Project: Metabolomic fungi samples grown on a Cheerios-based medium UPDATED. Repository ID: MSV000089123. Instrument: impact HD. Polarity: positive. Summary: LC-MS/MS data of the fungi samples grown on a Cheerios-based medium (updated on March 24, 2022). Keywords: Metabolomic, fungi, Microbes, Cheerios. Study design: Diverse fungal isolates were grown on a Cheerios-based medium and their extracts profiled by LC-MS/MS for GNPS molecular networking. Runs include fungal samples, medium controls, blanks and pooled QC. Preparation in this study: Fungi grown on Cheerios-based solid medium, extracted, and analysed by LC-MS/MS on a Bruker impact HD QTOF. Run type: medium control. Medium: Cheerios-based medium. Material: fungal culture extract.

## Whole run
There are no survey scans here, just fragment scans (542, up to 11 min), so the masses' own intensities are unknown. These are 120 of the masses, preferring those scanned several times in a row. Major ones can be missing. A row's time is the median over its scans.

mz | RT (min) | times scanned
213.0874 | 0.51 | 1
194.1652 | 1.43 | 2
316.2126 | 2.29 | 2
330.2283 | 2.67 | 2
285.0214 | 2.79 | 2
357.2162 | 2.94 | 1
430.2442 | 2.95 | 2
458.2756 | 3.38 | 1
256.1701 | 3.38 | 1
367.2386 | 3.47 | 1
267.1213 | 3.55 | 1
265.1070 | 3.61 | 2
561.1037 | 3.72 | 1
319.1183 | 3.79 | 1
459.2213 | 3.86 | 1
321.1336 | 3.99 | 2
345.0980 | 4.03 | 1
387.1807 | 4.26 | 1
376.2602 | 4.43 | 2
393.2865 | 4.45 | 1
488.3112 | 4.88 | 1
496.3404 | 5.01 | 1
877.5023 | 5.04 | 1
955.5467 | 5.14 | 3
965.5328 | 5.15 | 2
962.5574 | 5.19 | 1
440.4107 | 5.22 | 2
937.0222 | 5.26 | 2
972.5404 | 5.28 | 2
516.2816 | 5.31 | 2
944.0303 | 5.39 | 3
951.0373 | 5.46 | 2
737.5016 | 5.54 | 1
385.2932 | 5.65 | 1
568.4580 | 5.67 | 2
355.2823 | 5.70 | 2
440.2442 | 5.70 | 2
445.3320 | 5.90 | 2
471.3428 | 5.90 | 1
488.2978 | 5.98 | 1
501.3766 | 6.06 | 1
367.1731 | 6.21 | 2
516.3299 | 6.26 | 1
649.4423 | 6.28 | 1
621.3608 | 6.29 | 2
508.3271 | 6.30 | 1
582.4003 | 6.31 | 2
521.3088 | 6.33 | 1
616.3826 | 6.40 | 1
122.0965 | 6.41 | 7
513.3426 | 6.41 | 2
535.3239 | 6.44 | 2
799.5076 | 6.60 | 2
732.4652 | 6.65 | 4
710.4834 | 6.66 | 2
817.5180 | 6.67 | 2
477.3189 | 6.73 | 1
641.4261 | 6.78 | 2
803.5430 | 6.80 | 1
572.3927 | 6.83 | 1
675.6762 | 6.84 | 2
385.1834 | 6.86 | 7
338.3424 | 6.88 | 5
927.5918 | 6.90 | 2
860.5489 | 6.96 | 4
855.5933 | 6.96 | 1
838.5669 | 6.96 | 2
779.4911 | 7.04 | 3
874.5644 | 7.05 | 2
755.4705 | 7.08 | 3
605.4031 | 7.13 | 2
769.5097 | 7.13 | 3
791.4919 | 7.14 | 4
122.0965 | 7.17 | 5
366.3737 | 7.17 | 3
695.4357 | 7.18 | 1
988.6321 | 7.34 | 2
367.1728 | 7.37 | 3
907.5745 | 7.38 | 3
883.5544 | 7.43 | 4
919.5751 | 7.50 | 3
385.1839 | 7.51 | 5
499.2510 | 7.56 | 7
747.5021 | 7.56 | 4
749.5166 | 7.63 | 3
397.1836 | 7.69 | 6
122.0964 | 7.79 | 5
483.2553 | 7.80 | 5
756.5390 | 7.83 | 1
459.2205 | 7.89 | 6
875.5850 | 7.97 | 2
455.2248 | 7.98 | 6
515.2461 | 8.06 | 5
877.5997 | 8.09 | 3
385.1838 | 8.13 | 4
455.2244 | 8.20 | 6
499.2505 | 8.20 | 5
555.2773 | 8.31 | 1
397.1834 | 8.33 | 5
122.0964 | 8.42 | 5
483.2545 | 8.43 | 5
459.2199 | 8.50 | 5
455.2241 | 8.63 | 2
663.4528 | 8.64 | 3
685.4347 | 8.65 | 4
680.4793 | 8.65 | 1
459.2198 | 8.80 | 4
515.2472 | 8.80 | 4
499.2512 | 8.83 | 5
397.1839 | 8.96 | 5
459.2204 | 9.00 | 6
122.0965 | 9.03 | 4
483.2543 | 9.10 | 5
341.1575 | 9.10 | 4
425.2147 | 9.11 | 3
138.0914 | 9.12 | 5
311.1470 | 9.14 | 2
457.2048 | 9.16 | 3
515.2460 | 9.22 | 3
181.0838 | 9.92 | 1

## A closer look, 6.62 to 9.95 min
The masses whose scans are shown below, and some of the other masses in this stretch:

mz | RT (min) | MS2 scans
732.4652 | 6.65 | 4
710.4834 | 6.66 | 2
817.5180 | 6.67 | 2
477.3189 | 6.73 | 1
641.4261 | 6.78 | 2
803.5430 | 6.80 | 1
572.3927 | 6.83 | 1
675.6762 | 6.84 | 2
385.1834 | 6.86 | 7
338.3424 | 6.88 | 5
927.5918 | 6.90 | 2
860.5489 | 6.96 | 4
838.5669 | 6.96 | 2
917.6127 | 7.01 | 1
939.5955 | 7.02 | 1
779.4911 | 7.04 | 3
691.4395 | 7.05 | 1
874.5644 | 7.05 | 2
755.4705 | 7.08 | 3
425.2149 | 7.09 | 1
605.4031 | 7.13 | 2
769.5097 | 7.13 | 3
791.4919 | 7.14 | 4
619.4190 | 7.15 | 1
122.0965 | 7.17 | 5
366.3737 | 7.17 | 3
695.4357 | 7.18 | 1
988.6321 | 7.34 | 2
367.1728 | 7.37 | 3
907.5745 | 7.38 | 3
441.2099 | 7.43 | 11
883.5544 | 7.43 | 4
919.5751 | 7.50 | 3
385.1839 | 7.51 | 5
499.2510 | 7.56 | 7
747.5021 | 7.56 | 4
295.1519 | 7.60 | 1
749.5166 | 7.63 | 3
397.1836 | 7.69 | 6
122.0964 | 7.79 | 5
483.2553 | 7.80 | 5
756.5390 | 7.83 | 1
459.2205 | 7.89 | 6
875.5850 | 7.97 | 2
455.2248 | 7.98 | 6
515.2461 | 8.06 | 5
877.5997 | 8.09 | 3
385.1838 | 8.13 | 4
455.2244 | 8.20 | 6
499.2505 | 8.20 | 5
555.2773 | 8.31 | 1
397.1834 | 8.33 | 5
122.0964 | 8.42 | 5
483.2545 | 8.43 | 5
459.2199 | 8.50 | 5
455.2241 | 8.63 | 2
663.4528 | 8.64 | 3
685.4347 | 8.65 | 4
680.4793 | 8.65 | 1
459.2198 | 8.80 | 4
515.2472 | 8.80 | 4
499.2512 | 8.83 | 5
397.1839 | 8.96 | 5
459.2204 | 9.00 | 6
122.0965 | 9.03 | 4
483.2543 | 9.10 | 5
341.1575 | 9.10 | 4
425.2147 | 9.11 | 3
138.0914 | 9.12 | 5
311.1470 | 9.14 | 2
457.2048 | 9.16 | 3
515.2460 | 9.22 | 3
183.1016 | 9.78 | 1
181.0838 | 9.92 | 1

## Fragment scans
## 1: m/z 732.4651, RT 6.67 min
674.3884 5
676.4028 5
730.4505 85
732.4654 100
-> Formula candidates: C39H67NNaO10+ 0.09. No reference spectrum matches.

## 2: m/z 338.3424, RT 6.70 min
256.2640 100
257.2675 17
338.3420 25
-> [M+H]+ of C22H43NO; probably N-cyclohexylhexadecanamide, CCCCCCCCCCCCCCCC(=O)NC1CCCCC1 or a near isomer. Estimated probability 0.74.
Peak assignments: 256.2640: C16H34NO+ loss of C6H10; 338.3420: C22H44NO+ precursor

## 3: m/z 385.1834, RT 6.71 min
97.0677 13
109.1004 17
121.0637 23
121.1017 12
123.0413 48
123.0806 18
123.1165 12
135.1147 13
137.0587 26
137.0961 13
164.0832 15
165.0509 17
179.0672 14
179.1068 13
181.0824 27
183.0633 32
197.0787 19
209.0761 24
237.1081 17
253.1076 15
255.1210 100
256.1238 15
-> Fragments with one fitting formula: 123.1165 C9H15+, 121.1017 C9H13+. No confident formula. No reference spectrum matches.

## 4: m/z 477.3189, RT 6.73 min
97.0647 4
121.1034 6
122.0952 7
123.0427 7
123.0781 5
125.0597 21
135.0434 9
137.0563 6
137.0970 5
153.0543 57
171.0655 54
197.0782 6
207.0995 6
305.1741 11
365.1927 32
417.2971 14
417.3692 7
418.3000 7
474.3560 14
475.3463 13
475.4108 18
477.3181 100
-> Ion C26H46NaO6+, likely [M+Na]+ of C26H46O6; structure open. Estimated probability 0.86.
Structure candidates for C26H46O6 [M+Na]+, most likely first: CCCCC(CC)COC(=O)C1CCC(OC(C)=O)CC1C(=O)OCC(CC)CCCC (in silico) 6%; CCCCC(CC)COC(=O)C1CC(OC(C)=O)CC(C(=O)OCC(CC)CCCC)C1 (in silico) 4%; other 90%
Peak assignments: 97.0647: C6H9O+; 125.0597: C7H9O2+; 135.0434: C8H7O2+; 137.0970: C9H13O+; 153.0543: C8H9O3+; 171.0655: C8H11O4+; 197.0782: C8H14NaO4+; 207.0995: C10H16NaO3+; 305.1741: C16H26NaO4+; 365.1927: C18H30NaO6+; 417.2971: C24H42NaO4+ loss of C2H4O2; 477.3181: C26H46NaO6+ precursor

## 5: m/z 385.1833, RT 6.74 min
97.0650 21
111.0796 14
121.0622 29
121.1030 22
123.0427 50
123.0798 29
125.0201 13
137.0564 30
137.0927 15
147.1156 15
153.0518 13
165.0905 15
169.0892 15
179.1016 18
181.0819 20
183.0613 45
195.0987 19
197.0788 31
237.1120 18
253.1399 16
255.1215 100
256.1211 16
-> Losses from the precursor: C5H8O4 to 253.1399. No confident formula. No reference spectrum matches.

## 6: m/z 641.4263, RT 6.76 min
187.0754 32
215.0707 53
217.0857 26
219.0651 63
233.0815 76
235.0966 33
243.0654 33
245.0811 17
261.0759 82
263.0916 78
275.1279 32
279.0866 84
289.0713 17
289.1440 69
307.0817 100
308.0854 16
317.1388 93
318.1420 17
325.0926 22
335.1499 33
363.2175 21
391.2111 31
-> Ion formula probably C35H61O10+. This ion alone may not settle the call. Estimated probability 0.55.
Peak assignments: 187.0754: C12H11O2+; 215.0707: C13H11O3+; 217.0857: C13H13O3+; 219.0651: C12H11O4+; 233.0815: C13H13O4+; 235.0966: C13H15O4+; 243.0654: C14H11O4+; 245.0811: C14H13O4+; 261.0759: C14H13O5+; 263.0916: C14H15O5+; 275.1279: C16H19O4+; 279.0866: C14H15O6+; 289.0713: C15H13O6+; 289.1440: C17H21O4+; 307.0817: C15H15O7+; 317.1388: C18H21O5+; 325.0926: C15H17O8+; 335.1499: C18H23O6+; 363.2175: C21H31O5+

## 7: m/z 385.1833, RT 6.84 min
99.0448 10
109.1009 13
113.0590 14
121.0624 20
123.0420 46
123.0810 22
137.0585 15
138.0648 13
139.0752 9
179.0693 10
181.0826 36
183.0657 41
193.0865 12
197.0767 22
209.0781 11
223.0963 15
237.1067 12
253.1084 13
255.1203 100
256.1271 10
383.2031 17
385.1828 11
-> Fragments with one fitting formula: 109.1009 C8H13+, 99.0448 C5H7O2+. No confident formula. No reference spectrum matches.

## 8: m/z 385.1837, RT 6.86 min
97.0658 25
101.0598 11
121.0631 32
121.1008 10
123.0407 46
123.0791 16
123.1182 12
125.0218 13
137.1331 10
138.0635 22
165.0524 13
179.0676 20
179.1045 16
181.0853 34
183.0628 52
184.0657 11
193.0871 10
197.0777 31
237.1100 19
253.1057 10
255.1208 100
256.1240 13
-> Ion formula probably C17H30NaO8+. Estimated probability 0.60.
Peak assignments: 97.0658: C6H9O+; 101.0598: C5H9O2+; 121.0631: C6H10NaO+; 121.1008: C9H13+; 123.1182: C9H15+; 125.0218: C4H6NaO3+; 137.1331: C10H17+; 165.0524: C7H10NaO3+; 179.0676: C8H12NaO3+; 179.1045: C9H16NaO2+; 183.0628: C7H12NaO4+; 193.0871: C11H13O3+; 197.0777: C8H14NaO4+; 253.1057: C11H18NaO5+; 255.1208: C11H20NaO5+

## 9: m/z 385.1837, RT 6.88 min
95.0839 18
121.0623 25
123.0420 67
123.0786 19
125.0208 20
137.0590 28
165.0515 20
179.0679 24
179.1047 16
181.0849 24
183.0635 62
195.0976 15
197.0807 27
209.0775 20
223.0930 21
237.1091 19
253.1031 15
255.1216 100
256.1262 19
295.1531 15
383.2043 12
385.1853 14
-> Ion formula probably C17H30NaO8+. Estimated probability 0.60.
Peak assignments: 121.0623: C6H10NaO+; 125.0208: C4H6NaO3+; 165.0515: C7H10NaO3+; 179.0679: C8H12NaO3+; 179.1047: C9H16NaO2+; 183.0635: C7H12NaO4+; 197.0807: C10H13O4+; 223.0930: C10H16NaO4+; 253.1031: C11H18NaO5+; 385.1853: C17H30NaO8+ precursor

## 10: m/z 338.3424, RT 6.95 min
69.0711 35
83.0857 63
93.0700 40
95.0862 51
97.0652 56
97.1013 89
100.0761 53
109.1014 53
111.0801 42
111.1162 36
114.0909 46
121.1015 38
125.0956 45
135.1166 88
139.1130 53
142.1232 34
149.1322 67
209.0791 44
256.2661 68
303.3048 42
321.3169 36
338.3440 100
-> Ion C22H44NO+, likely [M+H]+ of C22H43NO; structure open. Estimated probability 0.94. Likely class: Fatty Acyls.
Peak assignments: 69.0711: C5H9+; 83.0857: C6H11+; 93.0700: C7H9+; 95.0862: C7H11+; 97.0652: C6H9O+; 97.1013: C7H13+; 100.0761: C5H10NO+; 109.1014: C8H13+; 111.0801: C7H11O+; 111.1162: C8H15+; 114.0909: C6H12NO+; 121.1015: C9H13+; 125.0956: C8H13O+; 135.1166: C10H15+; 139.1130: C9H15O+; 142.1232: C8H16NO+; 149.1322: C11H17+; 303.3048: C22H39+ loss of H2O + NH3; 321.3169: C22H41O+ loss of NH3; 338.3440: C22H44NO+ precursor

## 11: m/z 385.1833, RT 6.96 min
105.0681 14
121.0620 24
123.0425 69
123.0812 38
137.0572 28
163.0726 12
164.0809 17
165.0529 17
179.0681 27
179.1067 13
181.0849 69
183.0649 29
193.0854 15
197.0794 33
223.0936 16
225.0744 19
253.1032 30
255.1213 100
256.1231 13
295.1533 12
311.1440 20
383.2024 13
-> Ion formula probably C17H30NaO8+. Estimated probability 0.60.
Peak assignments: 121.0620: C6H10NaO+; 163.0726: C8H12NaO2+; 165.0529: C7H10NaO3+; 179.0681: C8H12NaO3+; 179.1067: C11H15O2+; 183.0649: C9H11O4+; 193.0854: C11H13O3+; 197.0794: C8H14NaO4+; 223.0936: C10H16NaO4+; 225.0744: C9H14NaO5+; 253.1032: C11H18NaO5+

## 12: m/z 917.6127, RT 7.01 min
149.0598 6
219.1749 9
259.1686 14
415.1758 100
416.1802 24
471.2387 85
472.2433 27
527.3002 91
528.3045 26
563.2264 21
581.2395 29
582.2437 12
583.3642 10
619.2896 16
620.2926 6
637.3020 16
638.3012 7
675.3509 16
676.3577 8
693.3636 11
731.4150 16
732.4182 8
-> [M+H]+ of C56H84O10; best candidate, uncertain: CC(C)(C)c1cc(CCC(=O)OCC(CO)(COC(=O)CCc2cc(C(C)(C)C)c(O)c(C(C)(C)C)c2)COC(=O)CCc2cc(C(C)(C)C)c(O)c(C(C)(C)C)c2)cc(C(C)(C)C)c1O. This scan alone may not settle the call. Estimated probability 0.68.
Structure candidates for C56H84O10 [M+H]+, most likely first: CC(C)(C)c1cc(CCC(=O)OCC(CO)(COC(=O)CCc2cc(C(C)(C)C)c(O)c(C(C)(C)C)c2)COC(=O)CCc2cc(C(C)(C)C)c(O)c(C(C)(C)C)c2)cc(C(C)(C)C)c1O 68%; other 32%
Peak assignments: 149.0598: C9H9O2+; 219.1749: C15H23O+; 259.1686: C17H23O2+; 415.1758: C23H27O7+; 471.2387: C27H35O7+; 527.3002: C31H43O7+; 563.2264: C32H35O9+; 581.2395: C32H37O10+; 583.3642: C35H51O7+; 619.2896: C36H43O9+; 637.3020: C36H45O10+; 675.3509: C40H51O9+; 693.3636: C40H53O10+; 731.4150: C44H59O9+

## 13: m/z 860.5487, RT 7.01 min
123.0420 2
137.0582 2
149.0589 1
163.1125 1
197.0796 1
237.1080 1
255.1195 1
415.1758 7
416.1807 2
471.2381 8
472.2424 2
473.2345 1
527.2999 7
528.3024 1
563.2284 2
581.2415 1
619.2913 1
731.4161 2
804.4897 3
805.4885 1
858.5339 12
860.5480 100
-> Losses from the precursor: C4H8 to 804.4897. Fragments with one fitting formula: 163.1125 C11H15O+. No confident formula. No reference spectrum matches.

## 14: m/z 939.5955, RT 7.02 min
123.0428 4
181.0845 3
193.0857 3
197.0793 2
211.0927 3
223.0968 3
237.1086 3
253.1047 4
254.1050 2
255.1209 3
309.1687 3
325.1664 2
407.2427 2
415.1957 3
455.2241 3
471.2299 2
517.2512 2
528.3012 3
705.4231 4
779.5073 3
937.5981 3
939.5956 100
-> Appears at about the same time as scan 12, and the two masses fit one molecule, C56H84O10, as [M+H]+ there and [M+Na]+ here. [M+Na]+ of C56H84O10; best candidate, uncertain: CC(C)(C)c1cc(CCC(=O)OCC(CO)(COC(=O)CCc2cc(C(C)(C)C)c(O)c(C(C)(C)C)c2)COC(=O)CCc2cc(C(C)(C)C)c(O)c(C(C)(C)C)c2)cc(C(C)(C)C)c1O. This ion alone may not settle the call. Estimated probability 0.65.
Peak assignments: 193.0857: C11H13O3+; 197.0793: C8H14NaO4+; 211.0927: C9H16NaO4+; 223.0968: C12H15O4+; 253.1047: C11H18NaO5+; 255.1209: C11H20NaO5+; 325.1664: C17H25O6+; 939.5956: C56H84NaO10+ precursor

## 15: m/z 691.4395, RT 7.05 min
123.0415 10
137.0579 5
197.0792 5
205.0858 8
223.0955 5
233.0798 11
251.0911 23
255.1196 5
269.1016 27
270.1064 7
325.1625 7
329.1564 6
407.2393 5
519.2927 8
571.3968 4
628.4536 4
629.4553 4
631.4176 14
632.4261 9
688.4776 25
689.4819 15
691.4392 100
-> Ion C37H64NaO10+, likely [M+Na]+ of C37H64O10; structure open. Estimated probability 0.75.
Peak assignments: 197.0792: C8H14NaO4+; 205.0858: C12H13O3+; 255.1196: C11H20NaO5+; 407.2393: C21H36NaO6+; 519.2927: C27H44NaO8+; 631.4176: C35H60NaO8+ loss of C2H4O2; 691.4392: C37H64NaO10+ precursor

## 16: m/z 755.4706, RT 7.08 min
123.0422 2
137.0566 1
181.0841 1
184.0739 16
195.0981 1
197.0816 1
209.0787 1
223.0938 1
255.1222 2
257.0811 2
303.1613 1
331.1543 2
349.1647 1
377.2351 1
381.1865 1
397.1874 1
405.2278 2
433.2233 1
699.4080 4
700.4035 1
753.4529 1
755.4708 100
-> Losses from the precursor: C4H8 to 699.4080. Formula candidates: C42H68NaO10+ 0.11. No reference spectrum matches.

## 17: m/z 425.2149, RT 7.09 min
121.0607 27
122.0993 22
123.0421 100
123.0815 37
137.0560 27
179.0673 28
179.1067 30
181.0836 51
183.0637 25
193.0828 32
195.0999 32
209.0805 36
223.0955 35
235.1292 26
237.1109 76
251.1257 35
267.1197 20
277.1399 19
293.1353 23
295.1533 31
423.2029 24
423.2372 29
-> Ion C20H34NaO8+, likely [M+Na]+ of C20H34O8; structure open. Estimated probability 0.87.
Peak assignments: 179.0673: C8H12NaO3+; 179.1067: C11H15O2+; 183.0637: C7H12NaO4+; 193.0828: C9H14NaO3+; 235.1292: C12H20NaO3+; 251.1257: C12H20NaO4+; 267.1197: C12H20NaO5+; 277.1399: C14H22NaO4+; 293.1353: C14H22NaO5+

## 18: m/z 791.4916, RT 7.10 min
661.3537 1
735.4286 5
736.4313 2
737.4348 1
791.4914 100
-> Ion formula probably C42H72NaO12+. This scan alone may not settle the call. Estimated probability 0.74.
Peak assignments: 661.3537: C34H54NaO11+; 735.4286: C38H64NaO12+ loss of C4H8; 791.4914: C42H72NaO12+ precursor

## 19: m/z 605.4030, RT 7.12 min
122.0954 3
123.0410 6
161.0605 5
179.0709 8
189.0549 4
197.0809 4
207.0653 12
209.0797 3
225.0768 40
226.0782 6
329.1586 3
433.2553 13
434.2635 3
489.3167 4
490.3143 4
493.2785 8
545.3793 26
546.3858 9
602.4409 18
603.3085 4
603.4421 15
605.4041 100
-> Ion formula probably C33H58NaO8+. Estimated probability 0.58.
Peak assignments: 161.0605: C10H9O2+; 179.0709: C10H11O3+; 189.0549: C11H9O3+; 197.0809: C10H13O4+; 207.0653: C11H11O4+; 225.0768: C11H13O5+; 433.2553: C23H38NaO6+; 489.3167: C27H46NaO6+; 493.2785: C25H42NaO8+; 545.3793: C31H54NaO6+ loss of C2H4O2; 546.3858: C31H55NaO6+•; 605.4041: C33H58NaO8+ precursor

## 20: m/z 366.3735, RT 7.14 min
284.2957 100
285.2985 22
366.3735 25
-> [M+H]+ of C24H47NO; probably N-cyclohexyloctadecanamide, CCCCCCCCCCCCCCCCCC(=O)NC1CCCCC1 or a near isomer. Estimated probability 0.78. Likely class: Fatty Acyls.
Peak assignments: 284.2957: C18H38NO+ loss of C6H10; 366.3735: C24H48NO+ precursor

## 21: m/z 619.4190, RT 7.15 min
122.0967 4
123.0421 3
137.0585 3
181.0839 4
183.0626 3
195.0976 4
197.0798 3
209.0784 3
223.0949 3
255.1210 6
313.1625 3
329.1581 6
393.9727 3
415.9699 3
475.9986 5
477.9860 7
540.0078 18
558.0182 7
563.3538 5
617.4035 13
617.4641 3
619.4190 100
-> Losses from the precursor: C4H8 to 563.3538. Fragments with one fitting formula: 122.0967 C8H12N+. No confident formula. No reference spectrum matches.

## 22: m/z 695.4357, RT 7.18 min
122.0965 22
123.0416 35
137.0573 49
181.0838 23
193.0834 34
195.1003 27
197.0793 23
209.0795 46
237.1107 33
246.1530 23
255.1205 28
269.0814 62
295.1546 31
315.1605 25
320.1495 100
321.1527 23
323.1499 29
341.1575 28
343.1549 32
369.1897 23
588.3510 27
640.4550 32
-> Ion formula probably C38H63O11+.

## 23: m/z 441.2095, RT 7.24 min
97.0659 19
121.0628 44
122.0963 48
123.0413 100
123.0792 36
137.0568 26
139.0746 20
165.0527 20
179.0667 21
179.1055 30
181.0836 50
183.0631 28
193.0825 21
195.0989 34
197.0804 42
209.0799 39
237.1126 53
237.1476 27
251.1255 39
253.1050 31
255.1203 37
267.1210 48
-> Ion C20H34NaO9+, likely [M+Na]+ of C20H34O9; structure open. This scan alone may not settle the call. Estimated probability 0.76.
Peak assignments: 97.0659: C6H9O+; 121.0628: C6H10NaO+; 139.0746: C8H11O2+; 165.0527: C7H10NaO3+; 179.0667: C8H12NaO3+; 183.0631: C7H12NaO4+; 193.0825: C9H14NaO3+; 197.0804: C10H13O4+; 251.1255: C12H20NaO4+; 253.1050: C11H18NaO5+; 255.1203: C11H20NaO5+

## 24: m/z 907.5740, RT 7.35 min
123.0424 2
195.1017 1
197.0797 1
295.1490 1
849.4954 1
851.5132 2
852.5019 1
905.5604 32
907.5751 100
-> Ion formula probably C48H84NaO14+. This scan alone may not settle the call.

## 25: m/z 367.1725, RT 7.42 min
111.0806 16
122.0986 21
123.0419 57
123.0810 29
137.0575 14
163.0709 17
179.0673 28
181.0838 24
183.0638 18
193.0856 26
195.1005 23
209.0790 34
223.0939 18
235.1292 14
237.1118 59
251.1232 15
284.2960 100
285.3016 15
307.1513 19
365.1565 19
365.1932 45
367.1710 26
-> Ion formula probably C17H28NaO7+. This spectrum alone may not be enough to confirm it. Estimated probability 0.68.
Peak assignments: 111.0806: C7H11O+; 179.0673: C8H12NaO3+; 183.0638: C7H12NaO4+; 193.0856: C11H13O3+; 223.0939: C10H16NaO4+; 235.1292: C12H20NaO3+; 307.1513: C15H24NaO5+ loss of C2H4O2; 367.1710: C17H28NaO7+ precursor

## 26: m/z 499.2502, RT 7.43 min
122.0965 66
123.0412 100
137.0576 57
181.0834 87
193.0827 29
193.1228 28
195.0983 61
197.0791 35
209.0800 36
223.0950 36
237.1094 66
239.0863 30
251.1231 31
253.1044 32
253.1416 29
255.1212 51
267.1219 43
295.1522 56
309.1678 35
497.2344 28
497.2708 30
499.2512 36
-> Fragments with one fitting formula: 122.0965 C8H12N+. No confident formula. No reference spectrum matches.

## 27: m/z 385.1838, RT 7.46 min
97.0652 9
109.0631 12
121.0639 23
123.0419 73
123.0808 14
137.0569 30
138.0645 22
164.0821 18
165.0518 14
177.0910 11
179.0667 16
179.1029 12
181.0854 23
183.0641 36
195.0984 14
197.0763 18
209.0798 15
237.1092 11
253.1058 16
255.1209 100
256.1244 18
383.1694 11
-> Ion formula probably C17H30NaO8+. Estimated probability 0.60.
Peak assignments: 97.0652: C6H9O+; 109.0631: C5H10NaO+; 121.0639: C8H9O+; 165.0518: C7H10NaO3+; 177.0910: C11H13O2+; 179.0667: C8H12NaO3+; 253.1058: C11H18NaO5+; 255.1209: C11H20NaO5+

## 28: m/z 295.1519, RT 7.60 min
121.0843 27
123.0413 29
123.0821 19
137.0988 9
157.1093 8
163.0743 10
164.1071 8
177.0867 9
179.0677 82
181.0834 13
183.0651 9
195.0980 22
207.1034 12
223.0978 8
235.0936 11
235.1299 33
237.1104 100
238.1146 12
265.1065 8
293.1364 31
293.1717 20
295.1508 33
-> Ion formula probably C14H24NaO5+. Estimated probability 0.80.
Structure candidates for C14H24O5 [M+Na]+, most likely first: 1,2-bis[(4S)-2,2-dimethyl-1,3-dioxolan-4-yl]but-3-en-2-ol, C=CC(O)(CC1COC(C)(C)O1)C1COC(C)(C)O1 15%; other 85%
Peak assignments: 163.0743: C8H12NaO2+; 179.0677: C8H12NaO3+; 183.0651: C9H11O4+; 235.0936: C11H16NaO4+ loss of C3H8O; 235.1299: C12H20NaO3+ loss of C2H4O2; 265.1065: C12H18NaO5+ loss of C2H6; 295.1508: C14H24NaO5+ precursor

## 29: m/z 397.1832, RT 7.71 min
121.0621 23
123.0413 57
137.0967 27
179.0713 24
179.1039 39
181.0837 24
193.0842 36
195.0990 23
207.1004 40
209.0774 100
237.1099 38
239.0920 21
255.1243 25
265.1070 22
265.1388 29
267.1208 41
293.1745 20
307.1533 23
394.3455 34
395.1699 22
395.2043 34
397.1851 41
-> Ion C18H30NaO8+, likely [M+Na]+ of C18H30O8; structure open. This scan alone may not settle the call. Estimated probability 0.83.
Peak assignments: 121.0621: C6H10NaO+; 137.0967: C9H13O+; 179.0713: C10H11O3+; 179.1039: C9H16NaO2+; 193.0842: C9H14NaO3+; 239.0920: C12H15O5+; 255.1243: C13H19O5+; 265.1070: C12H18NaO5+; 267.1208: C12H20NaO5+; 397.1851: C18H30NaO8+ precursor

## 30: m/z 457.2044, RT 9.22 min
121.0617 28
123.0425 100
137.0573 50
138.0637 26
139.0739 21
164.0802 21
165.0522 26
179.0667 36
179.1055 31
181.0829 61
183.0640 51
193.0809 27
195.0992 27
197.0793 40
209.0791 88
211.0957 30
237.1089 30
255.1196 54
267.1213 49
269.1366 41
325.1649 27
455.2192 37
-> Ion C20H34NaO10+, likely [M+Na]+ of C20H34O10; structure open. This scan alone may not settle the call. Estimated probability 0.80.
Peak assignments: 121.0617: C6H10NaO+; 139.0739: C6H12NaO2+; 165.0522: C7H10NaO3+; 179.1055: C9H16NaO2+; 197.0793: C8H14NaO4+; 255.1196: C11H20NaO5+

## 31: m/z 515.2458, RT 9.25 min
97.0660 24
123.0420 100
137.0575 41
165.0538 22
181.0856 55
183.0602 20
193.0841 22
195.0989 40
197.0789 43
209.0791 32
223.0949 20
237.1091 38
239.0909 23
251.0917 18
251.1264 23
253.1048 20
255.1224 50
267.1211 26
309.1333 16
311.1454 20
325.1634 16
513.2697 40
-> Ion formula probably C21H35N6O9+. This spectrum alone may not be enough to confirm it. Estimated probability 0.63.
Peak assignments: 97.0660: C6H9O+; 193.0841: C7H9N6O+; 197.0789: C6H9N6O2+; 223.0949: C8H11N6O2+

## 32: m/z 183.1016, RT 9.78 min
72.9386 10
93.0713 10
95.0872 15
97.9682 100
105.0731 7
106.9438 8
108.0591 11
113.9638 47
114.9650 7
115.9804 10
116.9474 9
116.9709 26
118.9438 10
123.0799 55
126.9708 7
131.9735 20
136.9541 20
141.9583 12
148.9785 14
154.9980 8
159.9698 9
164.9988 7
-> Ion formula probably C10H15O3+. This spectrum alone may not be enough to confirm it. Much of the strong signal is not assigned to this ion.

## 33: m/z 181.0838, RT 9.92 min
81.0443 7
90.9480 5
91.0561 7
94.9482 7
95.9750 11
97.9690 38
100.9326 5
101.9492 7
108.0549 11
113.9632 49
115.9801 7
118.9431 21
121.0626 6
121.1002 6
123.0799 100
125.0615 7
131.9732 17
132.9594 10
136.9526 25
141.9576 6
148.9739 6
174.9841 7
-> Likely inorganic or metal-containing ion. This scan alone may not settle the call. Estimated probability 0.74.

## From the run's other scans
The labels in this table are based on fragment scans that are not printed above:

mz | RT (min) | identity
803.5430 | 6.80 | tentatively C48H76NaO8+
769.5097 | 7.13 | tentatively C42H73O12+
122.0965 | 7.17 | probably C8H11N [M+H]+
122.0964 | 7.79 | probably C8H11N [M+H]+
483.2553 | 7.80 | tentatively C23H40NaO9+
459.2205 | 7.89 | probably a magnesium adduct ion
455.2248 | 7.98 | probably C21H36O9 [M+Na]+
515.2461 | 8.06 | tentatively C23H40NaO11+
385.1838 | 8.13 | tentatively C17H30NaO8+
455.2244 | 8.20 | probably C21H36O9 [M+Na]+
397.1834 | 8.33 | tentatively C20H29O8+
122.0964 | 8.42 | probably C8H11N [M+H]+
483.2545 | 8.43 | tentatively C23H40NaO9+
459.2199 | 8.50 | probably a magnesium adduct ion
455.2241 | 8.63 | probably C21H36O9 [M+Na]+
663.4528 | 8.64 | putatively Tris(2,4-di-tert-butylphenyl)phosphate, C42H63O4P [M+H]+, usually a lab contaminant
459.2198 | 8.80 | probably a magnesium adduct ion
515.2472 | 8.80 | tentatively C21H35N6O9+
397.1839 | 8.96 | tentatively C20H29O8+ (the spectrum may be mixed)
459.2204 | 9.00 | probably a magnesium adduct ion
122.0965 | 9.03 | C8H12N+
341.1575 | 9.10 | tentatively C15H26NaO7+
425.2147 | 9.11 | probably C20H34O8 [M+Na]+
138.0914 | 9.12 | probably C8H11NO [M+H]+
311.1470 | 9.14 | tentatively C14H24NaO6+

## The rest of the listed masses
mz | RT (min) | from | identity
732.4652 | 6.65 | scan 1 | unknown
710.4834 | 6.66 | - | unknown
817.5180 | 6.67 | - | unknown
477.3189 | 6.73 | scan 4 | probably C26H46O6 [M+Na]+
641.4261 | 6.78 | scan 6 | tentatively C35H61O10+
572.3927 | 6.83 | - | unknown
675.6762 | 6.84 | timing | probably [2M+H]+ of the molecule that gives 338.3424 (likely N-cyclohexylhexadecanamide or an isomer), usually a lab contaminant
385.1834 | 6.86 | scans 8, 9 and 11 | tentatively C17H30NaO8+
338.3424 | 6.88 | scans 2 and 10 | likely N-cyclohexylhexadecanamide or an isomer, C22H43NO [M+H]+, usually a lab contaminant
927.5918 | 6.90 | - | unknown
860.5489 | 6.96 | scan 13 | unknown
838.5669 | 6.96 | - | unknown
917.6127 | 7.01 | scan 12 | tentatively CC(C)(C)c1cc(CCC(=O)OCC(CO)(COC(=O)CCc2cc(C(C)(C)C)c(O)c(C(C)(C)C)c2)COC(=O)CCc2cc(C(C)(C)C)c(O)c(C(C)(C)C)c2)cc(C(C)(C)C)c1O, C56H84O10 [M+H]+, usually a lab contaminant
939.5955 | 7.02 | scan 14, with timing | probably [M+Na]+ of the molecule that gives 917.6127 (C56H84O10), usually a lab contaminant
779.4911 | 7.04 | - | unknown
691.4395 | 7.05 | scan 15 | probably C37H64O10 [M+Na]+
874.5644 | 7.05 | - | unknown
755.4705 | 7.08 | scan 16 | unknown
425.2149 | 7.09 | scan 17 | probably C20H34O8 [M+Na]+
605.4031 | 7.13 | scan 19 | tentatively C33H58NaO8+
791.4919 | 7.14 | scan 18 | tentatively C42H72NaO12+
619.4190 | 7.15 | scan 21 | unknown
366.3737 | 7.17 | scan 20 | likely N-cyclohexyloctadecanamide or an isomer, C24H47NO [M+H]+, usually a lab contaminant
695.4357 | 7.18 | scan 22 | tentatively C38H63O11+
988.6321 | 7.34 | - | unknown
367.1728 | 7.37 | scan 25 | tentatively C17H28NaO7+
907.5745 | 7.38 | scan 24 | tentatively C48H84NaO14+
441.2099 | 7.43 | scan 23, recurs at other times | probably C20H34O9 [M+Na]+ (perhaps background, or a peak's tail)
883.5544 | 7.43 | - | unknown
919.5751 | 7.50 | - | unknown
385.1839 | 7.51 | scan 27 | tentatively C17H30NaO8+
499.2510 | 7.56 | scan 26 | unknown
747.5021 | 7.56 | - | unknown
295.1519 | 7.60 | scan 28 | tentatively C14H24NaO5+
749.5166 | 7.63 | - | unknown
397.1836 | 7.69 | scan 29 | probably C18H30O8 [M+Na]+
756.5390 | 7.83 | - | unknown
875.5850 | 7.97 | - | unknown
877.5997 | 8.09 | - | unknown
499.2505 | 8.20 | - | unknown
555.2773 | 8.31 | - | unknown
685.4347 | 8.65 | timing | probably [M+Na]+ of the molecule that gives 663.4528 (putatively Tris(2,4-di-tert-butylphenyl)phosphate), usually a lab contaminant
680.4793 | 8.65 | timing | probably [M+NH4]+ of the molecule that gives 663.4528 (putatively Tris(2,4-di-tert-butylphenyl)phosphate), usually a lab contaminant
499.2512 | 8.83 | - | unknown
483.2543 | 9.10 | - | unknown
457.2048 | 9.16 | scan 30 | probably C20H34O10 [M+Na]+
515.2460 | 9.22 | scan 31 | tentatively C21H35N6O9+
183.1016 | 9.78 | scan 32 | tentatively C10H15O3+ (the spectrum may be mixed)
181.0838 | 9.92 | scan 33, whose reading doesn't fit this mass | unknown

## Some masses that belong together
- At 6.88 min, 2 masses probably come from one molecule, likely N-cyclohexylhexadecanamide or an isomer (C22H43NO), usually a lab contaminant: 338.3424 [M+H]+ and 675.6762 [2M+H]+.
- At 7.01 min, 2 masses probably come from one molecule, tentatively CC(C)(C)c1cc(CCC(=O)OCC(CO)(COC(=O)CCc2cc(C(C)(C)C)c(O)c(C(C)(C)C)c2)COC(=O)CCc2cc(C(C)(C)C)c(O)c(C(C)(C)C)c2)cc(C(C)(C)C)c1O (C56H84O10), usually a lab contaminant: 917.6127 [M+H]+ and 939.5955 [M+Na]+.
- At 8.64 min, 3 masses probably come from one molecule, putatively Tris(2,4-di-tert-butylphenyl)phosphate (C42H63O4P), usually a lab contaminant: 663.4528 [M+H]+, 685.4347 [M+Na]+ and 680.4793 [M+NH4]+.